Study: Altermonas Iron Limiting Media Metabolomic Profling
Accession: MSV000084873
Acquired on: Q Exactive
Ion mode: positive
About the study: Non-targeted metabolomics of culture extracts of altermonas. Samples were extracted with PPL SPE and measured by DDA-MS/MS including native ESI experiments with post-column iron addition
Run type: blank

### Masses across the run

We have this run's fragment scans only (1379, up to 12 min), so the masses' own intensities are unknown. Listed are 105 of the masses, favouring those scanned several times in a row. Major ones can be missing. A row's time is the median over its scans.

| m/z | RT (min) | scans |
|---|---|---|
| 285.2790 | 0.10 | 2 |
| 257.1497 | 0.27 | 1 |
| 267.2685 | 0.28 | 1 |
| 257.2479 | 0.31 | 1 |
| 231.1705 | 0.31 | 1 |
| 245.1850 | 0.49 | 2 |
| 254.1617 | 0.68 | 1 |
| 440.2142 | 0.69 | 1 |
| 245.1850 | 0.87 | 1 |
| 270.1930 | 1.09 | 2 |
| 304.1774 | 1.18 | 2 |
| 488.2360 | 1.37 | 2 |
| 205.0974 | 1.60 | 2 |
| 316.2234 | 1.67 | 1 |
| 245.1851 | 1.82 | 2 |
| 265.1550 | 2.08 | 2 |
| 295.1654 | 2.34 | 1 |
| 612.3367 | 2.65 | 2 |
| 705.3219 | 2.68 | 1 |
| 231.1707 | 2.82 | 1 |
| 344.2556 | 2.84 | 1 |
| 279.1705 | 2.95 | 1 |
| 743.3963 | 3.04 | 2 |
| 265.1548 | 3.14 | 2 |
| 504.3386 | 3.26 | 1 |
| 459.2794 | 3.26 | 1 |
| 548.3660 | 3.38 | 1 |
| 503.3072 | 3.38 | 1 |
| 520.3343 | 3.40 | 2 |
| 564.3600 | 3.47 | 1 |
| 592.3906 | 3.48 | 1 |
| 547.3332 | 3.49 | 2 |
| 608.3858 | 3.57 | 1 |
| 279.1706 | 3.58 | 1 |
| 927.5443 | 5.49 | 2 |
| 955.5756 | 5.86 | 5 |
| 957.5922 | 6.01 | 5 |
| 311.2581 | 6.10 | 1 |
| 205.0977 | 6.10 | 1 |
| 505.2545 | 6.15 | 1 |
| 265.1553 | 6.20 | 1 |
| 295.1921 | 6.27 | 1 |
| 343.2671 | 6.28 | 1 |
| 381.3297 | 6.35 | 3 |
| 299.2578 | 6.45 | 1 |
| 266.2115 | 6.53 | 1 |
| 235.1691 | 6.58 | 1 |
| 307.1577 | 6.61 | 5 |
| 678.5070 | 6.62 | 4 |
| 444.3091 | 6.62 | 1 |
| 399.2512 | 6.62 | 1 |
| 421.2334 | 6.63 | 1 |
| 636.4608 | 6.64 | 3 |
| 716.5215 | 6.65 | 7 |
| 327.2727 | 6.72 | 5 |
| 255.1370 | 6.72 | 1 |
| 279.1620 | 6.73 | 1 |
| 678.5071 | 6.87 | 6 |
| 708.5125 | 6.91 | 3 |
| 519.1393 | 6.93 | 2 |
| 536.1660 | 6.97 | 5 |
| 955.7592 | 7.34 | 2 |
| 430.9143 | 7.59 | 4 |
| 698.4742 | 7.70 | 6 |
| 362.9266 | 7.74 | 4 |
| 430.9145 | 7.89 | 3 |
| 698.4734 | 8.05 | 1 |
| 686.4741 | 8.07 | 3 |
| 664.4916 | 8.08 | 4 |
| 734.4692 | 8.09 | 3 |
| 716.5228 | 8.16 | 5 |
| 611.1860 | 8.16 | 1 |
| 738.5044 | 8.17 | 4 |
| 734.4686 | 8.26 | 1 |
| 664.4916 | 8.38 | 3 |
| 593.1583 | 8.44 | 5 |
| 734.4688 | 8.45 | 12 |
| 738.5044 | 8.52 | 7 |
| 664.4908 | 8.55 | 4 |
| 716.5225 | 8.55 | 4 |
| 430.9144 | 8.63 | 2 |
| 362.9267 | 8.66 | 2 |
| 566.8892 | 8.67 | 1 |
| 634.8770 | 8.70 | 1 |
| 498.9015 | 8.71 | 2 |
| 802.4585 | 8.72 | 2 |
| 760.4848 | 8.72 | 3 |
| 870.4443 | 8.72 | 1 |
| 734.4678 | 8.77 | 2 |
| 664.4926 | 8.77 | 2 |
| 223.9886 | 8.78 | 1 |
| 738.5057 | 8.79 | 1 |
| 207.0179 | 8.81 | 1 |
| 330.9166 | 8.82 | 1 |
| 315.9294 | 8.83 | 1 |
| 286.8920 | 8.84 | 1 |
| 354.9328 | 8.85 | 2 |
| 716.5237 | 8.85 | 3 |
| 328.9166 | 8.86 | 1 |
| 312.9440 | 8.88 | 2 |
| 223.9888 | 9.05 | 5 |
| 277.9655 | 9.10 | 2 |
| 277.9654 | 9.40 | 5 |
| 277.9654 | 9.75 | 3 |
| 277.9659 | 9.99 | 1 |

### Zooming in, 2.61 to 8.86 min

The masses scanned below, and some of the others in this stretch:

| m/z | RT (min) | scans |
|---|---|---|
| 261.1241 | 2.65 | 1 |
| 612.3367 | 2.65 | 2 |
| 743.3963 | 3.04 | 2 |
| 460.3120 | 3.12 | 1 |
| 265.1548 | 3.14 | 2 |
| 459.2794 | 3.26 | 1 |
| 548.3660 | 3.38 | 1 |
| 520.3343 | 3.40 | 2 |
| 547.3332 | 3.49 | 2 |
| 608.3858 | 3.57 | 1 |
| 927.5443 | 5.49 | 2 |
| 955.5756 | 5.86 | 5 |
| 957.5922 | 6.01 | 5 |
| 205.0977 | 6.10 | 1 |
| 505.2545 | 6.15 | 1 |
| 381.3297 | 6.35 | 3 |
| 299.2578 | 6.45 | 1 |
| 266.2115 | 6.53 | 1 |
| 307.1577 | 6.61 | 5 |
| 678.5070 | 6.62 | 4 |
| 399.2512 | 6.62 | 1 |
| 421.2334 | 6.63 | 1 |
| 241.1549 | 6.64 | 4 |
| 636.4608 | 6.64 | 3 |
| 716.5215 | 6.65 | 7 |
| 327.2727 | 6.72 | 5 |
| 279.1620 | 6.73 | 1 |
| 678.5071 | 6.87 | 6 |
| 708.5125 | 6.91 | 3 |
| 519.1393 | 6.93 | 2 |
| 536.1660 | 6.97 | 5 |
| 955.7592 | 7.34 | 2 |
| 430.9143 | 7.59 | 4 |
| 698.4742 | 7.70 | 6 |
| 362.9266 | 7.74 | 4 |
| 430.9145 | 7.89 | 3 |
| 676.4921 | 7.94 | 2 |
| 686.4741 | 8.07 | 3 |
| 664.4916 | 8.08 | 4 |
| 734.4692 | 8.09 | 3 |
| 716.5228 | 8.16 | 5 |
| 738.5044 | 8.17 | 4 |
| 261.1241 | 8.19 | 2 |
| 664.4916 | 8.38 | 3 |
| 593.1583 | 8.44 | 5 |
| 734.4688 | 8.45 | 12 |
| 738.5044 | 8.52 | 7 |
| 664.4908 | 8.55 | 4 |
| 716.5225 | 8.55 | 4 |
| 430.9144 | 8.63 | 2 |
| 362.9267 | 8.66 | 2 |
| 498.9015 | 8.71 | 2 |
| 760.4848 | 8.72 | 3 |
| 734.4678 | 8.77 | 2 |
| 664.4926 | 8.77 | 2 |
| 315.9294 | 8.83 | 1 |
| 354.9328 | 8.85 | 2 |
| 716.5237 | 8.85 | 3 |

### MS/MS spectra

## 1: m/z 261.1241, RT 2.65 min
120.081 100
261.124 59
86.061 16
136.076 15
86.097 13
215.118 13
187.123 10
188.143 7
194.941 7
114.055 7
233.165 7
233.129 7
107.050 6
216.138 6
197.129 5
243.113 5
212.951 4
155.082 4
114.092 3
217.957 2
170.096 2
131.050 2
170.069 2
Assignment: [M+H]+ of C14H16N2O3; probably cyclo(-L-Phe-D-6-Hyp), O=C1C(Cc2ccccc2)N=C(O)C2(O)CCCN12 or a near isomer. Class: Carboxylic acids and derivatives.
Peak formulas, by exact mass: 86.061 C4H8NO+ (C10H9NO2 lost); 86.097 C5H12N+ (C9H5NO3 lost); 107.050 C7H7O+ (C7H10N2O2 lost); 114.055 C5H8NO2+ (C9H9NO lost); 136.076 C8H10NO+ (C6H7NO2 lost); 187.123 C12H15N2+ (C2H2O3 lost); 215.118 C13H15N2O+ (CH2O2 lost); 233.129 C13H17N2O2+ (CO lost); 243.113 C14H15N2O2+ (H2O lost); 261.124 precursor

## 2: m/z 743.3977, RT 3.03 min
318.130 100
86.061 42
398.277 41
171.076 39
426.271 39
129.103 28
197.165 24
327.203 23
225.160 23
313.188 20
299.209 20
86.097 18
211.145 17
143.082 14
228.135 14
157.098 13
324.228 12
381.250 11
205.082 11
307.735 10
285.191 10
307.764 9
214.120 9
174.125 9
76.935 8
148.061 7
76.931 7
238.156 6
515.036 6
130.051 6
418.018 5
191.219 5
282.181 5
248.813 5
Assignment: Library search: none. No formula scored well. Small ions: 171.076 C7H11N2O3+, 130.051 C5H8NO3+, 86.097 C5H12N+, 86.061 C4H8NO+. Often a marker: 86.097 (leucine or isoleucine immonium); isomers are possible.

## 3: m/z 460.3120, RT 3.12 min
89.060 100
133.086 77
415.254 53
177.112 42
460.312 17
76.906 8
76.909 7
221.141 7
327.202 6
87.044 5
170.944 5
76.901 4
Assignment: Tentatively PEG-10EO, CCOCCOCCOCCOCCOCCOCCOCCOCCOCCO (C20H42O10, [M+NH4]+). Class: Organooxygen compounds.
Peak formulas, by exact mass: 87.044 C4H7O2+; 89.060 C4H9O2+; 133.086 C6H13O3+; 177.112 C8H17O4+; 327.202 C14H31O8+ (C6H15NO2 lost); 415.254 C18H39O10+ (C2H7N lost); 460.312 precursor
Candidates for C20H42O10 [M+NH4]+, with the chance of each: PEG-10EO, CCOCCOCCOCCOCCOCCOCCOCCOCCOCCO, p=0.53; other, p=0.47

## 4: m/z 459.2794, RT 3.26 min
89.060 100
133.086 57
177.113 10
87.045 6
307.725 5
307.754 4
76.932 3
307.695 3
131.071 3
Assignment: C20H42O11, seen as [M+H]+; assigned to decaethylene glycol, OCCOCCOCCOCCOCCOCCOCCOCCOCCOCCO. Class: Organooxygen compounds.
Peak formulas, by exact mass: 87.045 C4H7O2+; 89.060 C4H9O2+ (piece *CCOCCO); 133.086 C6H13O3+ (piece *CCOCCOCCO); 177.113 C8H17O4+ (piece *CCOCCOCCOCCO)
Candidates for C20H42O11 [M+H]+, with the chance of each: decaethylene glycol, OCCOCCOCCOCCOCCOCCOCCOCCOCCOCCO, p=0.91; other, p=0.09

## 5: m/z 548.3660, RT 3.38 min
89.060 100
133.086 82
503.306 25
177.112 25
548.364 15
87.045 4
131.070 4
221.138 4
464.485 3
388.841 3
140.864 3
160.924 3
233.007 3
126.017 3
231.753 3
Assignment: Likely formula C24H50O12 ([M+NH4]+, ion C24H54NO12+). Class: Organooxygen compounds.
Peak formulas, by exact mass: 87.045 C4H7O2+; 89.060 C4H9O2+; 133.086 C6H13O3+; 177.112 C8H17O4+; 503.306 C22H47O12+ (C2H7N lost); 548.364 precursor
Candidates for C24H50O12 [M+NH4]+, with the chance of each: CCOCCOCCOCCOCCOCCOCCOCCOCCOCCOCCOCCO (in silico), p=0.13; other, p=0.87

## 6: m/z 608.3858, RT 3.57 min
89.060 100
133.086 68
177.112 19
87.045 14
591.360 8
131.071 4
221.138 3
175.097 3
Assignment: C26H54O14, seen as [M+NH4]+; assigned to HO-PEG13-OH, OCCOCCOCCOCCOCCOCCOCCOCCOCCOCCOCCOCCOCCO. Class: Organooxygen compounds.
Peak formulas, by exact mass: 87.045 C4H7O2+; 89.060 C4H9O2+ (piece *CCOCCO); 131.071 C6H11O3+; 133.086 C6H13O3+ (piece *CCOCCOCCO); 177.112 C8H17O4+ (piece *CCOCCOCCOCCO); 591.360 C26H55O14+ (NH3 lost)
Candidates for C26H54O14 [M+NH4]+, with the chance of each: HO-PEG13-OH, OCCOCCOCCOCCOCCOCCOCCOCCOCCOCCOCCOCCOCCO, p=0.97; other, p=0.03

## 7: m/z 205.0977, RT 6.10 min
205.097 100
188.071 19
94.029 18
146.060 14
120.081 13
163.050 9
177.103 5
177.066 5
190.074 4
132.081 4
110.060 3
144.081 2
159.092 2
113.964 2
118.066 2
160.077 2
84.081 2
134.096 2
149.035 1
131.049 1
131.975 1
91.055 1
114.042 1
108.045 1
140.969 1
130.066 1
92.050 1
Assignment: Likely formula C11H12N2O2 ([M+H]+, ion C11H13N2O2+).
Peak formulas, by exact mass: 84.081 C5H10N+ (C6H3NO2 lost); 91.055 C7H7+ (C4H6N2O2 lost); 94.029 C5H4NO+ (C6H9NO lost); 110.060 C6H8NO+ (C5H5NO lost); 118.066 C8H8N+ (C3H5NO2 lost); 131.049 C9H7O+ (C2H6N2O lost); 132.081 C9H10N+ (C2H3NO2 lost); 134.096 C9H12N+ (C2HNO2 lost); 144.081 C10H10N+ (CH3NO2 lost); 146.060 C9H8NO+ (C2H5NO lost); 149.035 C7H5N2O2+ (C4H8 lost); 159.092 C10H11N2+ (CH2O2 lost); 160.077 C10H10NO+ (CH3NO lost); 163.050 C8H7N2O2+ (C3H6 lost); 177.066 C9H9N2O2+ (C2H4 lost); 177.103 C10H13N2O+ (CO lost); 188.071 C11H10NO2+ (NH3 lost); 205.097 precursor

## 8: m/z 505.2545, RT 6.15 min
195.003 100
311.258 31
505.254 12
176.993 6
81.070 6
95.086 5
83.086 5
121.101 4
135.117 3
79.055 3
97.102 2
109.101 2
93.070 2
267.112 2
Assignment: Likely formula C22H43O9P ([M+Na]+, ion C22H43NaO9P+). Class: Glycerophospholipids.
Peak formulas, by exact mass: 81.070 C6H9+; 83.086 C6H11+; 95.086 C7H11+; 121.101 C9H13+; 176.993 C3H7NaO5P+; 195.003 C3H9NaO6P+; 505.254 precursor

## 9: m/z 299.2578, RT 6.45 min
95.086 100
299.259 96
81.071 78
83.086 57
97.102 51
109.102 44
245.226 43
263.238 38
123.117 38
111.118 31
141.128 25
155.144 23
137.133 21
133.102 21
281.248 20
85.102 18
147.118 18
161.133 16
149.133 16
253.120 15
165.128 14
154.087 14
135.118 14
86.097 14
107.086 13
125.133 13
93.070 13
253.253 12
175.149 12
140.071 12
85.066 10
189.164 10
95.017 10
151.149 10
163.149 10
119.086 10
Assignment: Level 4: C18H35O3+.
Peak formulas, by exact mass: 81.071 C6H9+; 83.086 C6H11+; 85.066 C5H9O+; 85.102 C6H13+; 93.070 C7H9+; 95.086 C7H11+; 97.102 C7H13+; 107.086 C8H11+; 109.102 C8H13+ (C10H22O3 lost); 111.118 C8H15+ (C10H20O3 lost); 119.086 C9H11+; 123.117 C9H15+ (C9H20O3 lost); 125.133 C9H17+ (C9H18O3 lost); 133.102 C10H13+; 135.118 C10H15+; 137.133 C10H17+ (C8H18O3 lost); 141.128 C9H17O+ (C9H18O2 lost); 147.118 C11H15+; 149.133 C11H17+; 151.149 C11H19+ (C7H16O3 lost); 155.144 C10H19O+ (C8H16O2 lost); 161.133 C12H17+; 163.149 C12H19+; 245.226 C18H29+ (3 H2O lost); 253.253 C17H33O+ (CH2O2 lost); 263.238 C18H31O+ (2 H2O lost); 281.248 C18H33O2+ (H2O lost); 299.259 precursor

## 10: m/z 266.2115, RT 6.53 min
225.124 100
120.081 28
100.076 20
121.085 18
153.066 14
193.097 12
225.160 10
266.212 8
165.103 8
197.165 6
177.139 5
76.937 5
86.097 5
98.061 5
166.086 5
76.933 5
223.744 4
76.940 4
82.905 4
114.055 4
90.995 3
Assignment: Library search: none. No formula scored well. Small ions: 86.097 C5H12N+.

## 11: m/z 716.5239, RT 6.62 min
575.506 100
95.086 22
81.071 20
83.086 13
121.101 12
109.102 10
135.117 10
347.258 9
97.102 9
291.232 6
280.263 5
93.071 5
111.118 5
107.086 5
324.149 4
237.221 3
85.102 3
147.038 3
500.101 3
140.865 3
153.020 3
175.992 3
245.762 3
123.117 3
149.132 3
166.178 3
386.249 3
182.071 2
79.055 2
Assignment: [M+H]+ of PE 34:2, C39H74NO8P (rule-based lipid annotation). Only the total of carbons and double bonds is known.
Peak formulas, by exact mass: 81.071 C6H9+; 83.086 C6H11+; 93.071 C7H9+; 95.086 C7H11+; 97.102 C7H13+; 107.086 C8H11+; 109.102 C8H13+; 111.118 C8H15+; 121.101 C9H13+; 135.117 C10H15+; 280.263 C18H34NO+; 291.232 C19H31O2+; 347.258 C22H35O3+; 575.506 C37H67O4+ (C2H8NO4P lost)

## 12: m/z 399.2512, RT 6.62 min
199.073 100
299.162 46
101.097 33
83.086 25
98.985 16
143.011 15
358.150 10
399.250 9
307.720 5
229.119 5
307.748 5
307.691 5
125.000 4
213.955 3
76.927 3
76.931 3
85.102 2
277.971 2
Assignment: [M+H]+ of C18H39O7P. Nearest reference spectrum Tri(butoxyethyl)phosphate, CCCCOCCOP(=O)(OCCOCCCC)OCCOCCCC; the fit is partial, so an isomer is as likely. Class: Organic acids and derivatives / Organic phosphoric acids and derivatives.
Peak formulas, by exact mass: 83.086 C6H11+; 98.985 H4O4P+; 101.097 C6H13O+; 125.000 C2H6O4P+; 143.011 C2H8O5P+; 199.073 C6H16O5P+; 299.162 C12H28O6P+ (C6H12O lost); 399.250 precursor

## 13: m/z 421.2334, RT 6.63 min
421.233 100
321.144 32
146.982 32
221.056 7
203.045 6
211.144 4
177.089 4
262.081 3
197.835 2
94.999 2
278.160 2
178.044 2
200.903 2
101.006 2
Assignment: Elutes with scan 12, and the two masses fit one molecule, C18H39O7P, as [M+H]+ there and [M+Na]+ here. That would make the ion C18H39NaO7P+.
Peak formulas, by exact mass: 146.982 C2H5NaO4P+; 203.045 C6H13NaO4P+; 221.056 C6H15NaO5P+; 321.144 C12H27NaO6P+ (C6H12O lost); 421.233 precursor
Candidates for C18H39O7P [M+Na]+, with the chance of each: Tri(butoxyethyl)phosphate, CCCCOCCOP(=O)(OCCOCCCC)OCCOCCCC, p=0.17; other, p=0.83

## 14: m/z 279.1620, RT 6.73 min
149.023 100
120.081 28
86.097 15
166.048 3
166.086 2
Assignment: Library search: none. No formula scored well. Small ions: 86.097 C5H12N+. Often a marker: 86.097 (leucine or isoleucine immonium); isomers are possible.

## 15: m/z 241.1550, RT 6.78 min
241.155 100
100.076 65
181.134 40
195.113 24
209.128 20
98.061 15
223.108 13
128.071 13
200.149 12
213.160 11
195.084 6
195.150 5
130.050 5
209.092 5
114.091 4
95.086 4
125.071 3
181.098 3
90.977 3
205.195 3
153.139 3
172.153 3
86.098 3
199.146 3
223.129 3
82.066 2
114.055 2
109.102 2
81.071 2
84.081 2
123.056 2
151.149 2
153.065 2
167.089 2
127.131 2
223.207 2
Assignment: Likely formula C12H20N2O3 ([M+H]+, ion C12H21N2O3+). Class: Carboxylic acids and derivatives.
Peak formulas, by exact mass: 86.098 C5H12N+ (C7H9NO3 lost); 95.086 C7H11+ (C5H10N2O3 lost); 98.061 C5H8NO+ (C7H13NO2 lost); 100.076 C5H10NO+ (C7H11NO2 lost); 114.091 C6H12NO+ (C6H9NO2 lost); 125.071 C6H9N2O+ (C6H12O2 lost); 128.071 C6H10NO2+ (C6H11NO lost); 130.050 C5H8NO3+ (C7H13N lost); 153.139 C9H17N2+ (C3H4O3 lost); 181.098 C9H13N2O2+ (C3H8O lost); 181.134 C10H17N2O+ (C2H4O2 lost); 195.113 C10H15N2O2+ (C2H6O lost); 195.150 C11H19N2O+ (CH2O2 lost); 209.128 C11H17N2O2+ (CH4O lost); 213.160 C11H21N2O2+ (CO lost); 241.155 precursor
Candidates for C12H20N2O3 [M+H]+, with the chance of each: Gallaecimonamide B, COC12CCCN1C(=O)C(CC(C)C)NC2=O, p=0.21; Methylcordysinin A, COC1CCC2C(=O)NC(CC(C)C)C(=O)N12, p=0.13; other, p=0.66

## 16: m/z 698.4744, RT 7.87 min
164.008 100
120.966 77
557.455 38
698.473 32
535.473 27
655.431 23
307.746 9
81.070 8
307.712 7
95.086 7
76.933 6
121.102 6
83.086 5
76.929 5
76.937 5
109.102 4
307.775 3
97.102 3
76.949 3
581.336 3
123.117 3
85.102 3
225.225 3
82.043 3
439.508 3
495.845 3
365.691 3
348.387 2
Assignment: Likely formula C36H70NO8P ([M+Na]+, ion C36H70NNaO8P+). Class: Glycerophospholipids.
Peak formulas, by exact mass: 81.070 C6H9+; 83.086 C6H11+; 95.086 C7H11+; 121.102 C9H13+; 164.008 C2H8NNaO4P+; 557.455 C34H62NaO4+ (C2H8NO4P lost); 655.431 C34H65NaO8P+ (C2H5N lost); 698.473 precursor

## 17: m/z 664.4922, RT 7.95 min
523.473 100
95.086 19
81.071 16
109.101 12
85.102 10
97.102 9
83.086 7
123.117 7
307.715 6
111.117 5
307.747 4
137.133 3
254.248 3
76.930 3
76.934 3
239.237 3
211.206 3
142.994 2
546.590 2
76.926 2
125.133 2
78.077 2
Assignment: PE 30:0, C35H70NO8P, [M+H]+; phosphatidylethanolamine by its class-specific fragments.
Peak formulas, by exact mass: 81.071 C6H9+; 83.086 C6H11+; 85.102 C6H13+; 95.086 C7H11+; 97.102 C7H13+; 109.101 C8H13+; 111.117 C8H15+; 123.117 C9H15+; 523.473 C33H63O4+ (C2H8NO4P lost)

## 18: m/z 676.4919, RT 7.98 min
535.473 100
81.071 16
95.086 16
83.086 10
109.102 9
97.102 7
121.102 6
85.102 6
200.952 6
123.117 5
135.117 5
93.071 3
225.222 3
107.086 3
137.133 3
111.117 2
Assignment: phosphatidylethanolamine; PE 31:1; C36H70NO8P; [M+H]+. Sum composition; the individual chains are not resolved.
Peak formulas, by exact mass: 81.071 C6H9+; 83.086 C6H11+; 85.102 C6H13+; 95.086 C7H11+; 97.102 C7H13+; 109.102 C8H13+; 121.102 C9H13+; 123.117 C9H15+; 135.117 C10H15+; 535.473 C34H63O4+ (C2H8NO4P lost)

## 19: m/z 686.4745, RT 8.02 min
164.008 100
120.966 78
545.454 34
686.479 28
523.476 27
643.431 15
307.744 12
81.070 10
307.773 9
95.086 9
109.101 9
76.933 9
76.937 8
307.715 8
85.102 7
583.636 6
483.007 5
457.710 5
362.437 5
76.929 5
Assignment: Appears at about the same time as scan 17, and the two masses fit one molecule, C35H70NO8P, as [M+H]+ there and [M+Na]+ here. So this ion is probably C35H70NNaO8P+.
Peak formulas, by exact mass: 81.070 C6H9+; 85.102 C6H13+; 95.086 C7H11+; 109.101 C8H13+; 164.008 C2H8NNaO4P+; 523.476 C33H63O4+ (C2H7NNaO4P lost); 545.454 C33H62NaO4+ (C2H8NO4P lost); 643.431 C33H65NaO8P+ (C2H5N lost); 686.479 precursor

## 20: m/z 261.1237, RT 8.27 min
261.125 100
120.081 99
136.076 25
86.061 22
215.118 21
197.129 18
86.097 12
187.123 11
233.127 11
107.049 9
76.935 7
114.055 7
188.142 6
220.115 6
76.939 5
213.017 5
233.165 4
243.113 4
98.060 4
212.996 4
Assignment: [M+H]+ of C14H16N2O3; probably cyclo(-L-Phe-D-6-Hyp), O=C1C(Cc2ccccc2)N=C(O)C2(O)CCCN12 or a near isomer. Class: Carboxylic acids and derivatives.
Peak formulas, by exact mass: 86.061 C4H8NO+ (C10H9NO2 lost); 86.097 C5H12N+ (C9H5NO3 lost); 98.060 C5H8NO+ (C9H9NO2 lost); 107.049 C7H7O+ (C7H10N2O2 lost); 114.055 C5H8NO2+ (C9H9NO lost); 136.076 C8H10NO+ (C6H7NO2 lost); 187.123 C12H15N2+ (C2H2O3 lost); 215.118 C13H15N2O+ (CH2O2 lost); 243.113 C14H15N2O2+ (H2O lost); 261.125 precursor

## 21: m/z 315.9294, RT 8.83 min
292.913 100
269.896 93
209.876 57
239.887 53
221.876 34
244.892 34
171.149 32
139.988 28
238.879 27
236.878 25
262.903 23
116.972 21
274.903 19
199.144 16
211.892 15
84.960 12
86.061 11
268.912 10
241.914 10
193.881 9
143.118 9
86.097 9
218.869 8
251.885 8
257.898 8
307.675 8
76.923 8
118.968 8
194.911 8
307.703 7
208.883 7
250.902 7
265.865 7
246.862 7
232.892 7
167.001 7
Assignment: Reads as inorganic or metal-containing ion.

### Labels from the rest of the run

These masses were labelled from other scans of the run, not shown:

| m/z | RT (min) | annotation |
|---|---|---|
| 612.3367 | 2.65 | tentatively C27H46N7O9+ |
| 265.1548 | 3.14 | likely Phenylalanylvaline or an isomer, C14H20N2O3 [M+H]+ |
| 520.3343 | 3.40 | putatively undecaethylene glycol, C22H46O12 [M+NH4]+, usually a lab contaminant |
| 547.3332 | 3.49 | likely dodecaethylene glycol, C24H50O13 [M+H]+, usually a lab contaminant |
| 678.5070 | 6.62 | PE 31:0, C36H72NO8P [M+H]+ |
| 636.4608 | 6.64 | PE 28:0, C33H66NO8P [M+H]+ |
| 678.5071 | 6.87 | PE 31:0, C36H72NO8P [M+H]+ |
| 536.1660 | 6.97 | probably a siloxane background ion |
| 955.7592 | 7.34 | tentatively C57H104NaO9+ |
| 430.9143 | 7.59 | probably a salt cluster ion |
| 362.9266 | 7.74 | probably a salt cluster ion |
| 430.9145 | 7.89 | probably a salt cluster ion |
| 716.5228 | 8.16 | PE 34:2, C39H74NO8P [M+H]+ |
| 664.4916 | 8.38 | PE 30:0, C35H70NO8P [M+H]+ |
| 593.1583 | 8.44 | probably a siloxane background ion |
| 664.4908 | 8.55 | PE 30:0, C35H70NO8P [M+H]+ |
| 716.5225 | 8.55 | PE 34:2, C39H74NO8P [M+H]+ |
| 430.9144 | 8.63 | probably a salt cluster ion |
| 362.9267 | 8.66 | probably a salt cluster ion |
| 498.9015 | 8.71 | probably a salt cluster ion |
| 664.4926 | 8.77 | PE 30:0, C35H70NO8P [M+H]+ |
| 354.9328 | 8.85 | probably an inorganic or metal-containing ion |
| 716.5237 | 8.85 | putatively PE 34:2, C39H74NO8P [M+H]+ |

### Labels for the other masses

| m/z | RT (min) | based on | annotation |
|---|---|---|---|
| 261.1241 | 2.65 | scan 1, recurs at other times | likely cyclo(-L-Phe-D-6-Hyp) or an isomer, C14H16N2O3 [M+H]+ (perhaps background, or a peak's tail) |
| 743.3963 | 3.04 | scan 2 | unlabelled |
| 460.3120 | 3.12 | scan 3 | tentatively PEG-10EO, C20H42O10 [M+NH4]+, usually a lab contaminant |
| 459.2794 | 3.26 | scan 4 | decaethylene glycol, C20H42O11 [M+H]+, usually a lab contaminant |
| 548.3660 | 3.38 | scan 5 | probably C24H50O12 [M+NH4]+ |
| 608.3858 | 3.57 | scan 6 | HO-PEG13-OH, C26H54O14 [M+NH4]+, usually a lab contaminant |
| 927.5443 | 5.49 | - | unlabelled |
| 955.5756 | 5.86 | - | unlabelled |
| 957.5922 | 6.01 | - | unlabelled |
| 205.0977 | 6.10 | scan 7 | probably C11H12N2O2 [M+H]+ |
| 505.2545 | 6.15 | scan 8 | probably C22H43O9P [M+Na]+ |
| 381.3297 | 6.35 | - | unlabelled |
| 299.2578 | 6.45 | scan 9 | C18H35O3+ |
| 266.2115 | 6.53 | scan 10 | unlabelled |
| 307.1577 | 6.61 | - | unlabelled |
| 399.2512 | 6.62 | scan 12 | tentatively Tri(butoxyethyl)phosphate or an isomer, C18H39O7P [M+H]+, usually a lab contaminant |
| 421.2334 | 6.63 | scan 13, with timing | probably [M+Na]+ of the molecule that gives 399.2512 (tentatively Tri(butoxyethyl)phosphate or an isomer), usually a lab contaminant |
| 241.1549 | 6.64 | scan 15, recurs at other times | probably C12H20N2O3 [M+H]+ (perhaps background, or a peak's tail) |
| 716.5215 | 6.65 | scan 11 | PE 34:2, C39H74NO8P [M+H]+ |
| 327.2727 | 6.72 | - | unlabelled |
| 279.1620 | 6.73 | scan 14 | unlabelled |
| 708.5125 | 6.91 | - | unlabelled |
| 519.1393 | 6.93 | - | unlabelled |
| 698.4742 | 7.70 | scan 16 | probably C36H70NO8P [M+Na]+ |
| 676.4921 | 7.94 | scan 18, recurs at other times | PE 31:1, C36H70NO8P [M+H]+ (perhaps background, or a peak's tail) |
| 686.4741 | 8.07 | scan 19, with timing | probably [M+Na]+ of the molecule that gives 664.4916 (PE 30:0) |
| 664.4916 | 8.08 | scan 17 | PE 30:0, C35H70NO8P [M+H]+ |
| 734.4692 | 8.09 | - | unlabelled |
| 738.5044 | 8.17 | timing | probably [M+Na]+ of the molecule that gives 716.5228 (PE 34:2) |
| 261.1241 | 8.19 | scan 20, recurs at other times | likely cyclo(-L-Phe-D-6-Hyp) or an isomer, C14H16N2O3 [M+H]+ (perhaps background, or a peak's tail) |
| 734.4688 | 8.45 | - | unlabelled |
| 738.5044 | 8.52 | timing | probably [M+Na]+ of the molecule that gives 716.5225 (PE 34:2) |
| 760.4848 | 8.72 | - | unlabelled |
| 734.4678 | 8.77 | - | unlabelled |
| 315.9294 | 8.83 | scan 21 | probably an inorganic or metal-containing ion |

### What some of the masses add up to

- At 6.62 min, 2 masses probably come from one molecule, tentatively Tri(butoxyethyl)phosphate or an isomer (C18H39O7P), usually a lab contaminant: 399.2512 [M+H]+ and 421.2334 [M+Na]+.
- At 8.08 min, 2 masses probably come from one molecule, PE 30:0 (C35H70NO8P): 664.4916 [M+H]+ and 686.4741 [M+Na]+.
- At 8.16 min, 2 masses probably come from one molecule, PE 34:2 (C39H74NO8P): 716.5228 [M+H]+ and 738.5044 [M+Na]+.
- At 8.55 min, 2 masses probably come from one molecule, PE 34:2 (C39H74NO8P): 716.5225 [M+H]+ and 738.5044 [M+Na]+.